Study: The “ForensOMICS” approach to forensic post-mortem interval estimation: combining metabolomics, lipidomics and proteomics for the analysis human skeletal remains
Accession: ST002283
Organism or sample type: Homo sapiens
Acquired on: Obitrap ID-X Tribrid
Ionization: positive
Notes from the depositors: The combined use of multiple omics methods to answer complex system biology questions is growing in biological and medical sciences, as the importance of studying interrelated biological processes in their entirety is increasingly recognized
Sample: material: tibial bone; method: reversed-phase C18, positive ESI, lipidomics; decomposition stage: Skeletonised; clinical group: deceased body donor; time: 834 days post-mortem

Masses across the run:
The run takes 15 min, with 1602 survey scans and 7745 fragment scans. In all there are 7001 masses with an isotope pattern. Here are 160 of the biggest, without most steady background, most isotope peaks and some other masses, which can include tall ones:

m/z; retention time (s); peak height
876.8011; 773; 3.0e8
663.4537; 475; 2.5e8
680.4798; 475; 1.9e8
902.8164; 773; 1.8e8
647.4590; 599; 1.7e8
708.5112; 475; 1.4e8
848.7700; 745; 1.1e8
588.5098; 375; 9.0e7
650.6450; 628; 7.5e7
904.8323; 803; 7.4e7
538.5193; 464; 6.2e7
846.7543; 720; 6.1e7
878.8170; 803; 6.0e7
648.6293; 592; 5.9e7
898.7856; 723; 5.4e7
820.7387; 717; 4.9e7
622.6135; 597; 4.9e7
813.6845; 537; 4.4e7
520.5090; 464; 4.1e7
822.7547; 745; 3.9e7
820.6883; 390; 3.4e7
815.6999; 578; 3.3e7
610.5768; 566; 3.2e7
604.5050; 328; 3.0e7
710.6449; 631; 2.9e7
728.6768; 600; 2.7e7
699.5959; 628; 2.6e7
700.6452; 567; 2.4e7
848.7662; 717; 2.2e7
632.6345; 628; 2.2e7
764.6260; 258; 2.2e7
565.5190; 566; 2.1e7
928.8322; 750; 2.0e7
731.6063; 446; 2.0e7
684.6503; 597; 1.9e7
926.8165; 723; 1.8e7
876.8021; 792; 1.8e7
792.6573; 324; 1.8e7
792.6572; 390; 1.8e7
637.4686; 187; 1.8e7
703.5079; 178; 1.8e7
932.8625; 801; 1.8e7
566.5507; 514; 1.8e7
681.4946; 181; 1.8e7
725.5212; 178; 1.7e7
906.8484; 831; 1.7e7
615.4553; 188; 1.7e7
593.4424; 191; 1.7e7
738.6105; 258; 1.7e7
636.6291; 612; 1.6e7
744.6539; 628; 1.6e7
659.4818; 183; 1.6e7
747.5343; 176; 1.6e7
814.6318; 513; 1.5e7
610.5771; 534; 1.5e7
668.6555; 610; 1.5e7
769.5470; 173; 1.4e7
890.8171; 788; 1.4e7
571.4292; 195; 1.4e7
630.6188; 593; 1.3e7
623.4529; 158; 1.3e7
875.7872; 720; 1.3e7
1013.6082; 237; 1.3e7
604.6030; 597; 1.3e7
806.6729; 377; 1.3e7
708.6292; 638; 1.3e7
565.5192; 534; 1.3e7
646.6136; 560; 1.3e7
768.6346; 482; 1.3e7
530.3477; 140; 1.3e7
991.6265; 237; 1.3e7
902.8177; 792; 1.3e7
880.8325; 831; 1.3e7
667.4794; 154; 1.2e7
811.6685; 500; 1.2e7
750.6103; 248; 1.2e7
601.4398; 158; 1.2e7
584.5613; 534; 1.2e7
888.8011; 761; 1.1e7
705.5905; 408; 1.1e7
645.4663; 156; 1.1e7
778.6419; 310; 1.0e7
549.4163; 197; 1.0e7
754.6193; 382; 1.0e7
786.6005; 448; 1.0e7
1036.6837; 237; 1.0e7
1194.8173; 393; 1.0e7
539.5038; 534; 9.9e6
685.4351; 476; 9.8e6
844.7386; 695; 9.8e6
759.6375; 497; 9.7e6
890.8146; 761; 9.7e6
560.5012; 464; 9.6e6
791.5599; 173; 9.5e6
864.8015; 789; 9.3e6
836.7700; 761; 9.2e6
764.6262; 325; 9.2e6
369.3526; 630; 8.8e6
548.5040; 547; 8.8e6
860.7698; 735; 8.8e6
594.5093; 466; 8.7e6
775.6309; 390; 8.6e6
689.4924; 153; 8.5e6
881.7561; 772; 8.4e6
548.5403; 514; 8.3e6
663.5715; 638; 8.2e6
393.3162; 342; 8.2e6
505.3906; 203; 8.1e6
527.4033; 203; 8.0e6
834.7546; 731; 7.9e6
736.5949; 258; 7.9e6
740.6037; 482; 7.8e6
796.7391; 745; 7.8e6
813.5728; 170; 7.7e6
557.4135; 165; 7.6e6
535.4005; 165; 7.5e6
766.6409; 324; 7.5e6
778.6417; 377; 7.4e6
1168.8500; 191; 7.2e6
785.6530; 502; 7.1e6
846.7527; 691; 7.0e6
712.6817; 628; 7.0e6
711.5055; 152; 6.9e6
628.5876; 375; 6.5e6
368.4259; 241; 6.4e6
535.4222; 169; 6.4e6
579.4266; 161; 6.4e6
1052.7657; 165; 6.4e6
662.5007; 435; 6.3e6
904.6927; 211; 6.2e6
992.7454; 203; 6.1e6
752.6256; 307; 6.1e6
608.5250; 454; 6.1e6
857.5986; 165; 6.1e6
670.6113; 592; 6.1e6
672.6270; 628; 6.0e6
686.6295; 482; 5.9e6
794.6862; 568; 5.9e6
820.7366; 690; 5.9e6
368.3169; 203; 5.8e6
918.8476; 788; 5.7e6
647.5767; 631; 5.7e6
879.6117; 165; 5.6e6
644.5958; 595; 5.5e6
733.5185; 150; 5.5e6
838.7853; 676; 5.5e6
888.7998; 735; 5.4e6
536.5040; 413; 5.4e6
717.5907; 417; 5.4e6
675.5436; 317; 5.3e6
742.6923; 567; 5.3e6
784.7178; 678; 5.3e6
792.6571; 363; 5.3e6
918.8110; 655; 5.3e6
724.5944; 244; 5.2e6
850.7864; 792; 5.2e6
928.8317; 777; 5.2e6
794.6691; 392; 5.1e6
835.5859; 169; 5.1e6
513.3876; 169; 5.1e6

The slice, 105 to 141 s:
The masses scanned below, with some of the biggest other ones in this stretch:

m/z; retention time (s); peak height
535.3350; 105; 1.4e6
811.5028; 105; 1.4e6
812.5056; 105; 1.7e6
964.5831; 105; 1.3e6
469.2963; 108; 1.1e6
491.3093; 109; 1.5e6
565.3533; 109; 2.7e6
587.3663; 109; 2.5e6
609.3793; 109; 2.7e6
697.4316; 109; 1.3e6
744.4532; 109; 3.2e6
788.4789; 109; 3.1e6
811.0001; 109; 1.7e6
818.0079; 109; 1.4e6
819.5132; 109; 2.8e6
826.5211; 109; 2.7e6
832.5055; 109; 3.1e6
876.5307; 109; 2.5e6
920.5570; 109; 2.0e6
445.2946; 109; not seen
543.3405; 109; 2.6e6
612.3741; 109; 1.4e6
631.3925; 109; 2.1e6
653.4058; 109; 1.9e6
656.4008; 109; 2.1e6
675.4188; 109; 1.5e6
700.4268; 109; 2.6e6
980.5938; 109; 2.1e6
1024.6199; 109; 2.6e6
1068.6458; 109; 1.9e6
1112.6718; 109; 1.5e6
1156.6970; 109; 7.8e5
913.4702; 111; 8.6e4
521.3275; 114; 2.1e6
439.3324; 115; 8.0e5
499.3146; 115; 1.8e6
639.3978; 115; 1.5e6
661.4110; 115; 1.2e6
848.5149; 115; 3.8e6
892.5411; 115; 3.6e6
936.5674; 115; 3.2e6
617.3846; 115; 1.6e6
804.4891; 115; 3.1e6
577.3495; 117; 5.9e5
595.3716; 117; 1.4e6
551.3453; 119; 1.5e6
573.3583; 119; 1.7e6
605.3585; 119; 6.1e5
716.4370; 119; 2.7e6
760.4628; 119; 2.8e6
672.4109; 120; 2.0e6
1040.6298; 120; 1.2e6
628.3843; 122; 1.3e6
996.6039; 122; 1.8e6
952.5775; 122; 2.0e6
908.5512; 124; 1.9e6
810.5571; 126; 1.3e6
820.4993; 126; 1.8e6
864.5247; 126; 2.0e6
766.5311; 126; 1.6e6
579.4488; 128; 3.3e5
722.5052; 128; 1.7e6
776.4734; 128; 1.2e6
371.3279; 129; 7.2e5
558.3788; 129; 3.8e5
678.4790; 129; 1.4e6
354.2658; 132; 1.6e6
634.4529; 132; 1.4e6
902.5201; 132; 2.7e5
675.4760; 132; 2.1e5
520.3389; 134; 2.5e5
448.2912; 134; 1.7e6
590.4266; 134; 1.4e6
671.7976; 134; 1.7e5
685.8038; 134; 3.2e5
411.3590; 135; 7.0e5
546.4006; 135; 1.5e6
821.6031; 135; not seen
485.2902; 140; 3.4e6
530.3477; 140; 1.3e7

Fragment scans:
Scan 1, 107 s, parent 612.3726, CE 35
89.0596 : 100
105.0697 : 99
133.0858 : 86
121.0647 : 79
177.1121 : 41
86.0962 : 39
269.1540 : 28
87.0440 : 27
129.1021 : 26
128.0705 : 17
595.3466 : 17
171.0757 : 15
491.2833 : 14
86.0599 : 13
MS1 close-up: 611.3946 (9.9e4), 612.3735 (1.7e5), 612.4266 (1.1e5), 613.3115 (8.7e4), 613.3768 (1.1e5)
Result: The ion is C32H54NO10+. Estimated probability 0.90.
Annotated peaks: 87.0440 C4H7O2+ | 89.0596 C4H9O2+ | 105.0697 C8H9+ | 121.0647 C8H9O+ | 177.1121 C8H17O4+ | 269.1540 C18H21O2+ | 491.2833 C24H43O10+ | 595.3466 C32H51O10+ loss of NH3

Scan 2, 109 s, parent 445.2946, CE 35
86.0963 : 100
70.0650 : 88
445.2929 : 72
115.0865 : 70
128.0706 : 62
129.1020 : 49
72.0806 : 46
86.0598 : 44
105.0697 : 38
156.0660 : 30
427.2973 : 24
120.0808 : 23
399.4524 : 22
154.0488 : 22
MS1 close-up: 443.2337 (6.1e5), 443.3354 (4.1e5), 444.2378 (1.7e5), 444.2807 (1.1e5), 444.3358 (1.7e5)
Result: Fragments with one fitting formula: 129.1020 C6H13N2O+, 128.0706 C6H10NO2+, 120.0808 C8H10N+, 115.0865 C5H11N2O+, 105.0697 C8H9+, 86.0963 C5H12N+, 86.0598 C4H8NO+, 72.0806 C4H10N+, 70.0650 C4H8N+.

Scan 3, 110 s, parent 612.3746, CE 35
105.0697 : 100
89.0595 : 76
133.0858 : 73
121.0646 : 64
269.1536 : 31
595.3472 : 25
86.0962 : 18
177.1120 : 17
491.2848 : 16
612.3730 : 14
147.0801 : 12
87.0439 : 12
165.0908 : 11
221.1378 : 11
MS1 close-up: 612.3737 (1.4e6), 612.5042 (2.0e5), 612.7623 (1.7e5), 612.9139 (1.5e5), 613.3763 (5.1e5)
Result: The ion is C32H54NO10+. Estimated probability 0.90.
Annotated peaks: 87.0439 C4H7O2+ | 89.0595 C4H9O2+ | 105.0697 C8H9+ | 121.0646 C8H9O+ | 147.0801 C10H11O+ | 165.0908 C10H13O2+ | 177.1120 C8H17O4+ | 221.1378 C10H21O5+ | 269.1536 C18H21O2+ | 491.2848 C24H43O10+ | 595.3472 C32H51O10+ loss of NH3 | 612.3730 C32H54NO10+ precursor

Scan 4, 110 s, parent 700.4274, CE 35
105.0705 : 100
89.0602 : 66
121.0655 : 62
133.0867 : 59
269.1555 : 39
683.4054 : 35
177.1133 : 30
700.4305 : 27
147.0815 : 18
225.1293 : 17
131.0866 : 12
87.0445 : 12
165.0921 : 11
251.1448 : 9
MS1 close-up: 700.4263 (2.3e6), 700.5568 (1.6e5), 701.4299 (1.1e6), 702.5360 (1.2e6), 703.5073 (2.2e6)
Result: Fragments with one fitting formula: 89.0602 C4H9O2+, 87.0445 C4H7O2+.

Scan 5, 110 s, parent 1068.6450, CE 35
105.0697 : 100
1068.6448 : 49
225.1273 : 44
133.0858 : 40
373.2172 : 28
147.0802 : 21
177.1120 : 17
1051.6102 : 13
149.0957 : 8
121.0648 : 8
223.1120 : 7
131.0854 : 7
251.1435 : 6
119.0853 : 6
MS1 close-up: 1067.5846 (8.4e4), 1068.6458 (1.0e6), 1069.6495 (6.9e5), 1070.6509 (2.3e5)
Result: Fragments with one fitting formula: 149.0957 C10H13O+, 131.0854 C10H11+, 121.0648 C8H9O+, 119.0853 C9H11+, 105.0697 C8H9+.

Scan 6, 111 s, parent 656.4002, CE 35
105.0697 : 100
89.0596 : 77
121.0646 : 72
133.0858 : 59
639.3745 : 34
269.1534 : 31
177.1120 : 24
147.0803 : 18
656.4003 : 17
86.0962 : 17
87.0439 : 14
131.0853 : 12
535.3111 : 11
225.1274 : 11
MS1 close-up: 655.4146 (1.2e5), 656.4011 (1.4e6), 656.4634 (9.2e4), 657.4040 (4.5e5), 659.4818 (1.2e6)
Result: The ion is C34H58NO11+. Estimated probability 0.98.
Annotated peaks: 87.0439 C4H7O2+ | 89.0596 C4H9O2+ | 105.0697 C8H9+ | 121.0646 C8H9O+ | 131.0853 C10H11+ | 147.0803 C10H11O+ | 177.1120 C8H17O4+ | 225.1274 C16H17O+ | 269.1534 C18H21O2+ | 535.3111 C26H47O11+ | 639.3745 C34H55O11+ loss of NH3 | 656.4003 C34H58NO11+ precursor

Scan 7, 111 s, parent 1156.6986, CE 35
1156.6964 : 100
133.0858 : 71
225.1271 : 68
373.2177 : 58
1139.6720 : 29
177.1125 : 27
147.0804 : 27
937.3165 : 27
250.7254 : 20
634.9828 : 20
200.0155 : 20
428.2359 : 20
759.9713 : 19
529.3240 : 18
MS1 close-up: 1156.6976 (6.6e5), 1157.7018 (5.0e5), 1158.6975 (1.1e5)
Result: Losses from the precursor: NH3 to 1139.6720.

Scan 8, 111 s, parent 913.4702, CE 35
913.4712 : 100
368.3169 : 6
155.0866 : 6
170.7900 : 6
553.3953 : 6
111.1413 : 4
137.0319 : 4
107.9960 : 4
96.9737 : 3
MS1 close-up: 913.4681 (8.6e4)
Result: Ion formula probably C48H74KO14+. This ion alone may not settle the call.

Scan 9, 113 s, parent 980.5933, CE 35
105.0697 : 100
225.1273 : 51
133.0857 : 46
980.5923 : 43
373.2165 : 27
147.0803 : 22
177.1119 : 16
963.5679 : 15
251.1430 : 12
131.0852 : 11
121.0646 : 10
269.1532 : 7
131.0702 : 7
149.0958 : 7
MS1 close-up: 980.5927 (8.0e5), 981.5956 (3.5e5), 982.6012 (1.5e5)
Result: Losses from the precursor: NH3 to 963.5679. Fragments with one fitting formula: 149.0958 C10H13O+, 131.0852 C10H11+, 131.0702 C6H11O3+, 121.0646 C8H9O+, 105.0697 C8H9+.

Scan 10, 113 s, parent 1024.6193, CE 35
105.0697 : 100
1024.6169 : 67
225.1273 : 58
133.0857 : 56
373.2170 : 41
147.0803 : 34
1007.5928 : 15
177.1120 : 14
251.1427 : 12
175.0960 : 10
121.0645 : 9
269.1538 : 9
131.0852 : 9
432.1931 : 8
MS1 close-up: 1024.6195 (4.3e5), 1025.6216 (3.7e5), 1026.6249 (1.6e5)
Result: Ion formula probably C49H95KNO18+. This ion alone may not settle the call. Estimated probability 0.61.
Annotated peaks: 105.0697 C8H9+ | 121.0645 C8H9O+ | 131.0852 C10H11+ | 147.0803 C10H11O+ | 175.0960 C8H15O4+ | 177.1120 C8H17O4+ | 225.1273 C16H17O+ | 251.1427 C18H19O+ | 269.1538 C18H21O2+ | 373.2170 C26H29O2+ | 432.1931 C25H31KNO3+ | 1007.5928 C49H92KO18+ loss of NH3 | 1024.6169 C49H95KNO18+ precursor

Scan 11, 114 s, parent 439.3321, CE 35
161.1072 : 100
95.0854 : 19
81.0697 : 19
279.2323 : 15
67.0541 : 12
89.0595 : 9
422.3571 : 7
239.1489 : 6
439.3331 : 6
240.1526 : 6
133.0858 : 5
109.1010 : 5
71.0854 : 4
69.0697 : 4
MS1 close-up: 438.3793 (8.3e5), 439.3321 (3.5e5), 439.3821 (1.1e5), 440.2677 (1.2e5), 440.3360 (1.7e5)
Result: Ion formula probably C28H43N2O2+. Estimated probability 0.50.
Annotated peaks: 67.0541 C5H7+ | 69.0697 C5H9+ | 71.0854 C5H11+ | 81.0697 C6H9+ | 95.0854 C7H11+ | 109.1010 C8H13+ | 161.1072 C10H13N2+ | 279.2323 C18H31O2+ | 439.3331 C28H43N2O2+ precursor

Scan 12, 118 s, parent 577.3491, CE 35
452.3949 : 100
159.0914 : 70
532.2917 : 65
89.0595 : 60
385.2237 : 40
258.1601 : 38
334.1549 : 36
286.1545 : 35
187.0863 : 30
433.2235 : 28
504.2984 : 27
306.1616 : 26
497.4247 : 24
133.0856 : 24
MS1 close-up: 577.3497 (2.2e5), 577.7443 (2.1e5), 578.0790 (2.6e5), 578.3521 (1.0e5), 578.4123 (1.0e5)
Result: Losses from the precursor: C2H7N to 532.2917. Fragments with one fitting formula: 159.0914 C10H11N2+, 89.0595 C4H9O2+. The spectrum may be mixed.

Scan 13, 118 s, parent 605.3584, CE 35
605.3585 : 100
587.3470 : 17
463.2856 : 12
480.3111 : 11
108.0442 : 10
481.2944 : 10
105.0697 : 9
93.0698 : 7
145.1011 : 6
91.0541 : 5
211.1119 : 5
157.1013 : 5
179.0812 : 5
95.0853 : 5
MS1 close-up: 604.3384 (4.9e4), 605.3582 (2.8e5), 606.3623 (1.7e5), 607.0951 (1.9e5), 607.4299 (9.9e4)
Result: Ion formula probably C36H49N2O6+. Estimated probability 0.80.
Annotated peaks: 91.0541 C7H7+ | 93.0698 C7H9+ | 95.0853 C7H11+ | 105.0697 C8H9+ | 108.0442 C6H6NO+ | 145.1011 C11H13+ | 157.1013 C12H13+ | 179.0812 C9H11N2O2+ | 211.1119 C15H15O+ | 480.3111 C30H42NO4+ | 481.2944 C30H41O5+ | 587.3470 C36H47N2O5+ loss of H2O | 605.3585 C36H49N2O6+ precursor

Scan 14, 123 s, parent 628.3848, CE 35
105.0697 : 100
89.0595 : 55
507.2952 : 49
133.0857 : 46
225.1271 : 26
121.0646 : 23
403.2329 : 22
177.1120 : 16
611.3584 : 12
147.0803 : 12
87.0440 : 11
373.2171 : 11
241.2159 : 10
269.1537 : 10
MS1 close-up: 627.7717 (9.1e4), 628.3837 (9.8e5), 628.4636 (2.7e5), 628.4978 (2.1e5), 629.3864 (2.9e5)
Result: Ion formula probably C36H54NO8+. Estimated probability 0.78.
Annotated peaks: 87.0440 C4H7O2+ | 105.0697 C8H9+ | 121.0646 C8H9O+ | 147.0803 C10H11O+ | 225.1271 C16H17O+ | 241.2159 C15H29O2+ | 269.1537 C18H21O2+ | 403.2329 C20H35O8+ | 507.2952 C28H43O8+ | 611.3584 C36H51O8+ loss of NH3

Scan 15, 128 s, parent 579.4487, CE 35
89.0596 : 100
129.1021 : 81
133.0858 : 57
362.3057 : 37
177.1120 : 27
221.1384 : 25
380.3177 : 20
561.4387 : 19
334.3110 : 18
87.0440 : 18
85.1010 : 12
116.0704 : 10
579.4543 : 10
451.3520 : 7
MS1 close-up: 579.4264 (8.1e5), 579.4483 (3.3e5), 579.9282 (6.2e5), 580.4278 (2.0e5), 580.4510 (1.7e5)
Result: Tentative formulas, best first: C30H64N2O6P+, score 0.76. If right, neutral C30H63N2O6P, [M+H]+. Assuming C30H64N2O6P+: fragments: 561.4387 C30H62N2O5P+, 129.1021 C6H13N2O+, 116.0704 C5H10NO2+, 87.0440 C4H7O2+, 85.1010 C6H13+. The spectrum may be mixed.

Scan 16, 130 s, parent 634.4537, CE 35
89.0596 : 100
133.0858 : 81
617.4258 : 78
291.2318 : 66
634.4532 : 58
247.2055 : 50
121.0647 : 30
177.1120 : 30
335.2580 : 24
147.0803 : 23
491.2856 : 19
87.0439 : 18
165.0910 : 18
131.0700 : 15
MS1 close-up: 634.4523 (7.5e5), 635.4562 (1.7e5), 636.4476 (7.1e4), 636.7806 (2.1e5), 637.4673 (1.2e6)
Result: C33H60O10, [M+NH4]+: Nonoxynol-9 or an isomer (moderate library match). C(O)COCCOCCOCCOCCOCCOCCOCCOCCOc1ccc(CCCCCCCCC)cc1. Class: Benzenoids > Phenol ethers.
Annotated peaks: 87.0439 C4H7O2+ | 89.0596 C4H9O2+ | 121.0647 C8H9O+ | 131.0700 C6H11O3+ | 147.0803 C10H11O+ | 165.0910 C10H13O2+ | 177.1120 C8H17O4+ | 247.2055 C17H27O+ | 291.2318 C19H31O2+ | 335.2580 C21H35O3+ | 491.2856 C24H43O10+ | 617.4258 C33H61O10+ loss of NH3 | 634.4532 C33H64NO10+ precursor

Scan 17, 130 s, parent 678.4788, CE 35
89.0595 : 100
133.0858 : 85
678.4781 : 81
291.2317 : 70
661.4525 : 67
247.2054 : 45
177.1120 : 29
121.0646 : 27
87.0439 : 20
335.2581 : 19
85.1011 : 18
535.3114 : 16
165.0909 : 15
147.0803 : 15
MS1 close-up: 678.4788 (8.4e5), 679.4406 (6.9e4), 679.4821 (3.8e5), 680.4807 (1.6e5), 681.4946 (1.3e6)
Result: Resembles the [M+NH4]+ spectrum of Nonoxynol-9 (CCCCCCCCCc1ccc(OCCOCCOCCOCCOCCOCCOCCOCCOCCO)cc1, m/z 634.4525); the precursor differs by +C2H4O. Formula C35H64O11, [M+NH4]+. The link is tentative.
Annotated peaks: 85.1011 C6H13+ | 87.0439 C4H7O2+ | 89.0595 C4H9O2+ | 121.0646 C8H9O+ | 147.0803 C10H11O+ | 165.0909 C10H13O2+ | 177.1120 C8H17O4+ | 247.2054 C17H27O+ | 291.2317 C19H31O2+ | 335.2581 C21H35O3+ | 535.3114 C26H47O11+ | 661.4525 C35H65O11+ loss of NH3 | 678.4781 C35H68NO11+ precursor

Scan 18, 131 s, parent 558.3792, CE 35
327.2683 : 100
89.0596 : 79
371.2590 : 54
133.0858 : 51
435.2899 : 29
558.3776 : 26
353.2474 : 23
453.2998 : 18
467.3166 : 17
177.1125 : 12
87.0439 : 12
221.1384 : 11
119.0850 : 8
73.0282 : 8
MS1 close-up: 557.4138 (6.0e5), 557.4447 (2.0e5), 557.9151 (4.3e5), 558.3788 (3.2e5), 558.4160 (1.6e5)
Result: Fragments with one fitting formula: 119.0850 C9H11+, 89.0596 C4H9O2+, 87.0439 C4H7O2+, 73.0282 C3H5O2+. The spectrum may be mixed.

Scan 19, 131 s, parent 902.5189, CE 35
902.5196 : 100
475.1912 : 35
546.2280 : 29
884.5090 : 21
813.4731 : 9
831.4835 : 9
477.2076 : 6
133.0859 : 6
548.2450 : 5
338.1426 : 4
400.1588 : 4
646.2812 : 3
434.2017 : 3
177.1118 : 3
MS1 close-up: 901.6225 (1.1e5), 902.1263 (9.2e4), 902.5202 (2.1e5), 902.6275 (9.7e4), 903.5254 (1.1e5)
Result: Losses from the precursor: H2O to 884.5090. The spectrum may be mixed.

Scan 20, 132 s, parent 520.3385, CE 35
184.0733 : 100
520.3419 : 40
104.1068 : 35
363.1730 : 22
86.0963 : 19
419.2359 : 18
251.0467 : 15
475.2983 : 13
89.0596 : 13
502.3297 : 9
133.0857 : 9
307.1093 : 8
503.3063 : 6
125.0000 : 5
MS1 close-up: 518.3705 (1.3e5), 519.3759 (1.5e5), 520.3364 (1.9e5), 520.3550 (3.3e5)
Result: Level 3: C26H50NO7P | [M+H]+ | LPC 18:2 or isomer.
Annotated peaks: 86.0963 C5H12N+ | 104.1068 C5H14NO+ | 125.0000 C2H6O4P+ | 184.0733 C5H15NO4P+ | 502.3297 C26H49NO6P+ loss of H2O | 520.3419 C26H51NO7P+ precursor

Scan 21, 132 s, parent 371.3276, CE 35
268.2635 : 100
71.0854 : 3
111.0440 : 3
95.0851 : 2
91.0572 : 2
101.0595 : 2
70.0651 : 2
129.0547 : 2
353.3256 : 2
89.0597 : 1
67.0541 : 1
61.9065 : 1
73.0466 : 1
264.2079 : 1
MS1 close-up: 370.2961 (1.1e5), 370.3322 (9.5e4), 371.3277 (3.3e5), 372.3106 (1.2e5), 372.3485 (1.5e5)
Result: The ion is C21H43N2O3+. Estimated probability 1.00.
Annotated peaks: 268.2635 C17H34NO+

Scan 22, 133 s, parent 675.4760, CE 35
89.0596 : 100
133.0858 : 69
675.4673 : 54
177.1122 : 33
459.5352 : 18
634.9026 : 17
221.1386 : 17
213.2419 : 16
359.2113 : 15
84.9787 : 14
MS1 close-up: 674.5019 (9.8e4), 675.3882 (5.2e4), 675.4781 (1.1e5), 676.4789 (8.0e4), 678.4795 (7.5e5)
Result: Fragments with one fitting formula: 89.0596 C4H9O2+.

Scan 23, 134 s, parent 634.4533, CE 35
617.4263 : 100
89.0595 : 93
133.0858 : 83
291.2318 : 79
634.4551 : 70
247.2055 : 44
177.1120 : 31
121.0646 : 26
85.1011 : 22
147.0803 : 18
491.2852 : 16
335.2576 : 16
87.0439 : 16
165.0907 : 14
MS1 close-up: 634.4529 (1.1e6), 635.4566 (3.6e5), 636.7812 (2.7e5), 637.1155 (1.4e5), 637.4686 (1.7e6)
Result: Formula C33H60O10, ion [M+NH4]+. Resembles Nonoxynol-9 (CCCCCCCCCc1ccc(OCCOCCOCCOCCOCCOCCOCCOCCOCCO)cc1) but not peak for peak; possibly an isomer.
Annotated peaks: 85.1011 C6H13+ | 87.0439 C4H7O2+ | 89.0595 C4H9O2+ | 121.0646 C8H9O+ | 147.0803 C10H11O+ | 165.0907 C10H13O2+ | 177.1120 C8H17O4+ | 247.2055 C17H27O+ | 291.2318 C19H31O2+ | 335.2576 C21H35O3+ | 491.2852 C24H43O10+ | 617.4263 C33H61O10+ loss of NH3 | 634.4551 C33H64NO10+ precursor

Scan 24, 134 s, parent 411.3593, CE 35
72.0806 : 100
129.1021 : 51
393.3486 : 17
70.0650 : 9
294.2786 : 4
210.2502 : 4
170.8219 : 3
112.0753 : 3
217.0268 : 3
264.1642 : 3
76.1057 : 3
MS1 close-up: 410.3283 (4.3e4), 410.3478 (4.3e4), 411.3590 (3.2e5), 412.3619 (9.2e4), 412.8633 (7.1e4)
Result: Losses from the precursor: H2O to 393.3486. Tentative formulas, best first: C24H47N2O3+, score 0.85. If right, neutral C24H46N2O3, [M+H]+. Assuming C24H47N2O3+: fragment formulas: 393.3486 C24H45N2O2+, 294.2786 C19H36NO+, 129.1021 C6H13N2O+, 72.0806 C4H10N+, 70.0650 C4H8N+.

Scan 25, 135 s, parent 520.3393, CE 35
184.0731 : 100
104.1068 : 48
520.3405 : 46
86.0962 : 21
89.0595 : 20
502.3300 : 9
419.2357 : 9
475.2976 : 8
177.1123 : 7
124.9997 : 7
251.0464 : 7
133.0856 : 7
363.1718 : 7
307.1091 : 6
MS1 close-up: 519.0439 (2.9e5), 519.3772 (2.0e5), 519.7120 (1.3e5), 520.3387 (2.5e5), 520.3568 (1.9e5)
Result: Likely formula C26H50NO7P ([M+H]+, ion C26H51NO7P+). Estimated probability 0.92. Class: Glycerophospholipids.
Annotated peaks: 86.0962 C5H12N+ | 104.1068 C5H14NO+ | 124.9997 C2H6O4P+ | 184.0731 C5H15NO4P+ | 251.0464 C12H12O4P+ | 502.3300 C26H49NO6P+ loss of H2O | 520.3405 C26H51NO7P+ precursor

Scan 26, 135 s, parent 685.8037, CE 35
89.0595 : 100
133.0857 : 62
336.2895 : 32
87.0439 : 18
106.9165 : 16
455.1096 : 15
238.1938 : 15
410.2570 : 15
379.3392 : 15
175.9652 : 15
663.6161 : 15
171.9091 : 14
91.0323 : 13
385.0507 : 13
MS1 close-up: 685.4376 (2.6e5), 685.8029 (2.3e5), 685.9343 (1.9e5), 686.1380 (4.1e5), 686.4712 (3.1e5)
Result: Fragments with one fitting formula: 89.0595 C4H9O2+, 87.0439 C4H7O2+. The spectrum may be mixed.

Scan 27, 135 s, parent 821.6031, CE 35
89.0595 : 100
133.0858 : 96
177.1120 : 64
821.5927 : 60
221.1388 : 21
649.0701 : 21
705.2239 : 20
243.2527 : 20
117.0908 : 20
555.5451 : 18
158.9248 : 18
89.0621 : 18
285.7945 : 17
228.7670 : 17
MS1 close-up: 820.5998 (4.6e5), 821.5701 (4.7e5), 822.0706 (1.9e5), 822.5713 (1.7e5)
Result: Fragments with one fitting formula: 117.0908 C6H13O2+, 89.0595 C4H9O2+.

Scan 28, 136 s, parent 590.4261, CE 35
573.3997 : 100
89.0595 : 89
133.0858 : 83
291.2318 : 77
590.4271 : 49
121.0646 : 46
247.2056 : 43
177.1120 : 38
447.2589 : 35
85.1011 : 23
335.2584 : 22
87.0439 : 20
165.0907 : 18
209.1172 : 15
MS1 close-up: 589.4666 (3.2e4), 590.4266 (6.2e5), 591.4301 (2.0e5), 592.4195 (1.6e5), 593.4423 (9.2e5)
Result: [M+NH4]+ of C31H56O9; a weak lead is CCCCCCCCCc1ccc(OCCOCCOCCOCCOCCOCCOCCOCCO)cc1 or something close to it. Estimated probability 0.52.
Annotated peaks: 85.1011 C6H13+ | 87.0439 C4H7O2+ | 121.0646 C8H9O+ | 165.0907 C10H13O2+ | 209.1172 C12H17O3+ | 247.2056 C17H27O+ | 291.2318 C19H31O2+ | 447.2589 C22H39O9+ | 573.3997 C31H57O9+ loss of NH3 | 590.4271 C31H60NO9+ precursor
Ranked candidates for C31H56O9 [M+NH4]+: CCCCCCCCCc1ccc(OCCOCCOCCOCCOCCOCCOCCOCCO)cc1 (0.42) | CCCCCCC(C)(C)c1ccc(OCCOCCOCCOCCOCCOCCOCCOCCO)cc1 (0.07) | CCC(C)CCC(CC)c1ccc(OCCOCCOCCOCCOCCOCCOCCOCCO)cc1 (0.03) | none of these (0.48)

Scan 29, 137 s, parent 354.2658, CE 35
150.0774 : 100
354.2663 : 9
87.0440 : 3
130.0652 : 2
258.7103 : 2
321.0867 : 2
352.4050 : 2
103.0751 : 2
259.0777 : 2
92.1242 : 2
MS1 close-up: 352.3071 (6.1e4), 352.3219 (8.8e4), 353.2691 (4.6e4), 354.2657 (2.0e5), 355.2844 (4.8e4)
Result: Likely formula C21H32N5 ([M]+, ion C21H32N5+). A better scan would help confirm this. Estimated probability 0.71.
Annotated peaks: 150.0774 C6H8N5+ | 354.2663 C21H32N5+ precursor
Ranked candidates for C21H32N5 [M]+: CC(C)=CCCC(C)=CCCC(C)=CCn1c[n+](C)c2ncnc(N)c21 (0.35) | none of these (0.65)

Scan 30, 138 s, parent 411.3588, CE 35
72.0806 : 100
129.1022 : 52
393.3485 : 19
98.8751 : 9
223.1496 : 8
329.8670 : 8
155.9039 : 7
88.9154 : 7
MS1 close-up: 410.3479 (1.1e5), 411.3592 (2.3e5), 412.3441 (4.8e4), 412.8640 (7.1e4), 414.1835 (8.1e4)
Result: C24H47N2O3+ fits the precursor's mass; [M+H]+ of C24H46N2O3. Structure not assigned.
Annotated peaks: 72.0806 C4H10N+ | 129.1022 C6H13N2O+ | 393.3485 C24H45N2O2+ loss of H2O

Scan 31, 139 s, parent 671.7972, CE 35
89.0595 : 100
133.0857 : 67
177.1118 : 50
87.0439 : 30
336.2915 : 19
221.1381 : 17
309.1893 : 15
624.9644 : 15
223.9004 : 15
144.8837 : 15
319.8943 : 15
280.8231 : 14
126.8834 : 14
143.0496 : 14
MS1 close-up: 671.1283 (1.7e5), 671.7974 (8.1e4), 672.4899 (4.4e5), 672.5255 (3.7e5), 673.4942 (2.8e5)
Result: Fragments with one fitting formula: 89.0595 C4H9O2+, 87.0439 C4H7O2+.

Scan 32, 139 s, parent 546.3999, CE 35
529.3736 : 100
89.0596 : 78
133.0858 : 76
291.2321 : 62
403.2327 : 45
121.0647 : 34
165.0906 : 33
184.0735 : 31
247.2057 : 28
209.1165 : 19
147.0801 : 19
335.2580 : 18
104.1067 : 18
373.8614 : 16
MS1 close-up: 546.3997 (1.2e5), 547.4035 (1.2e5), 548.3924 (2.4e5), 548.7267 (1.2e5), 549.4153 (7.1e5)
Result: Losses from the precursor: NH3 to 529.3736. Fragments with one fitting formula: 121.0647 C8H9O+, 104.1067 C5H14NO+, 89.0596 C4H9O2+.

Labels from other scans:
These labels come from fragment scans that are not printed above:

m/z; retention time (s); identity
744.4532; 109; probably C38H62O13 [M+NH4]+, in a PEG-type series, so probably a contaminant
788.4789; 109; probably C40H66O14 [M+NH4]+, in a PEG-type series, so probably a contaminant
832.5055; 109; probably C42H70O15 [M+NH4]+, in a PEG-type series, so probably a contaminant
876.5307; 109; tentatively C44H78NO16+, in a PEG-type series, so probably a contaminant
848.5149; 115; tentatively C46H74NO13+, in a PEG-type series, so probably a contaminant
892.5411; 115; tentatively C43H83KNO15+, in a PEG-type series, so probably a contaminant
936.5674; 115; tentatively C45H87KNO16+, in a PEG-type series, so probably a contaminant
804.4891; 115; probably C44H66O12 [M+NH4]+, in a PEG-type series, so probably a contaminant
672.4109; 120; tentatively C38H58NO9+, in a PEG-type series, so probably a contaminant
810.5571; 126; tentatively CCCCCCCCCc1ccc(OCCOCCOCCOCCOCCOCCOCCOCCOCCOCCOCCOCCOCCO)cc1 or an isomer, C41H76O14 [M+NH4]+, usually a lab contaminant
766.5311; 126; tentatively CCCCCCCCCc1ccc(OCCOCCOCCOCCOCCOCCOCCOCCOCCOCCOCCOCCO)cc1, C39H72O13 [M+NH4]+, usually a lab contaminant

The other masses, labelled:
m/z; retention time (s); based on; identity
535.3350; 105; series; probably an ethoxylated polymer, one of a series 44.026 Da apart in neutral mass
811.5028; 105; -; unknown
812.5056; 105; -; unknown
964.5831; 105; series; probably an ethoxylated polymer, one of a series 44.026 Da apart in neutral mass
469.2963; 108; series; probably an ethoxylated polymer, one of a series 44.026 Da apart in neutral mass
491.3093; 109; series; probably an ethoxylated polymer, one of a series 44.026 Da apart in neutral mass
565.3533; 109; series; probably an ethoxylated polymer, one of a series 44.026 Da apart in neutral mass
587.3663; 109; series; probably an ethoxylated polymer, one of a series 44.026 Da apart in neutral mass
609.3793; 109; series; probably an ethoxylated polymer, one of a series 44.026 Da apart in neutral mass
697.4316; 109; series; probably an ethoxylated polymer, one of a series 44.026 Da apart in neutral mass
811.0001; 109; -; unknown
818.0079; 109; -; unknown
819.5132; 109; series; probably an ethoxylated polymer, one of a series 44.026 Da apart in neutral mass
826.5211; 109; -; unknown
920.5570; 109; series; probably an ethoxylated polymer, one of a series 44.026 Da apart in neutral mass
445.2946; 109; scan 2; unknown
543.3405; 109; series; probably an ethoxylated polymer, one of a series 44.026 Da apart in neutral mass
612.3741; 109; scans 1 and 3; C32H54NO10+, in a PEG-type series, so probably a contaminant
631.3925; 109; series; probably an ethoxylated polymer, one of a series 44.026 Da apart in neutral mass
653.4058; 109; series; probably an ethoxylated polymer, one of a series 44.026 Da apart in neutral mass
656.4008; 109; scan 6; C34H58NO11+, in a PEG-type series, so probably a contaminant
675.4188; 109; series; probably an ethoxylated polymer, one of a series 44.026 Da apart in neutral mass
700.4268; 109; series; probably an ethoxylated polymer, one of a series 44.026 Da apart in neutral mass
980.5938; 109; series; probably an ethoxylated polymer, one of a series 44.026 Da apart in neutral mass
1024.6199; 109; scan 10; tentatively C49H95KNO18+, in a PEG-type series, so probably a contaminant
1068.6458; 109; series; probably an ethoxylated polymer, one of a series 44.026 Da apart in neutral mass
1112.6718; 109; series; probably an ethoxylated polymer, one of a series 44.026 Da apart in neutral mass
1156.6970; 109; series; probably an ethoxylated polymer, one of a series 44.026 Da apart in neutral mass
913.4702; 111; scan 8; tentatively C48H74KO14+
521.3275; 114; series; probably an ethoxylated polymer, one of a series 44.026 Da apart in neutral mass
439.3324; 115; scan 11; tentatively C28H43N2O2+
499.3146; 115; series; probably an ethoxylated polymer, one of a series 44.026 Da apart in neutral mass
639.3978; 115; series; probably an ethoxylated polymer, one of a series 44.026 Da apart in neutral mass
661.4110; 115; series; probably an ethoxylated polymer, one of a series 44.026 Da apart in neutral mass
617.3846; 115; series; probably an ethoxylated polymer, one of a series 44.026 Da apart in neutral mass
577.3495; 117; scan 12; unknown
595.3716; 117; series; probably an ethoxylated polymer, one of a series 44.026 Da apart in neutral mass
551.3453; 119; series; probably an ethoxylated polymer, one of a series 44.026 Da apart in neutral mass
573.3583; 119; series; probably an ethoxylated polymer, one of a series 44.026 Da apart in neutral mass
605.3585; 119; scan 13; tentatively C36H49N2O6+
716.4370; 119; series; probably an ethoxylated polymer, one of a series 44.026 Da apart in neutral mass
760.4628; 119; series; probably an ethoxylated polymer, one of a series 44.026 Da apart in neutral mass
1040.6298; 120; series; probably an ethoxylated polymer, one of a series 44.026 Da apart in neutral mass
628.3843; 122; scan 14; tentatively C36H54NO8+, in a PEG-type series, so probably a contaminant
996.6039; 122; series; probably an ethoxylated polymer, one of a series 44.026 Da apart in neutral mass
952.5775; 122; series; probably an ethoxylated polymer, one of a series 44.026 Da apart in neutral mass
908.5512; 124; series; probably an ethoxylated polymer, one of a series 44.026 Da apart in neutral mass
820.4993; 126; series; probably an ethoxylated polymer, one of a series 44.026 Da apart in neutral mass
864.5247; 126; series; probably an ethoxylated polymer, one of a series 44.026 Da apart in neutral mass
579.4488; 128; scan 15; unknown
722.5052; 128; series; probably an ethoxylated polymer, one of a series 44.026 Da apart in neutral mass
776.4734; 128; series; probably an ethoxylated polymer, one of a series 44.026 Da apart in neutral mass
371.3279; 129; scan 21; C21H43N2O3+
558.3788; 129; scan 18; unknown
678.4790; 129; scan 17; probably C35H64O11 [M+NH4]+, in a PEG-type series, so probably a contaminant
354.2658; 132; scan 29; probably C21H32N5 [M]+
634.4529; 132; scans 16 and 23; tentatively Nonoxynol-9 or an isomer, C33H60O10 [M+NH4]+, usually a lab contaminant
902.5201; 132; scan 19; unknown
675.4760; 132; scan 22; unknown
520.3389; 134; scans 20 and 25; tentatively LPC 18:2 or an isomer, C26H50NO7P [M+H]+
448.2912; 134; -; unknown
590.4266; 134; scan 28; tentatively CCCCCCCCCc1ccc(OCCOCCOCCOCCOCCOCCOCCOCCO)cc1 or an isomer, C31H56O9 [M+NH4]+, usually a lab contaminant
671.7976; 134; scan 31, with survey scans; probably an isotope peak of 671.1285
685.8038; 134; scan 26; unknown
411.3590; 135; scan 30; probably C24H46N2O3 [M+H]+
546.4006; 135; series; probably an ethoxylated polymer, one of a series 44.026 Da apart in neutral mass
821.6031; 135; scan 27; unknown
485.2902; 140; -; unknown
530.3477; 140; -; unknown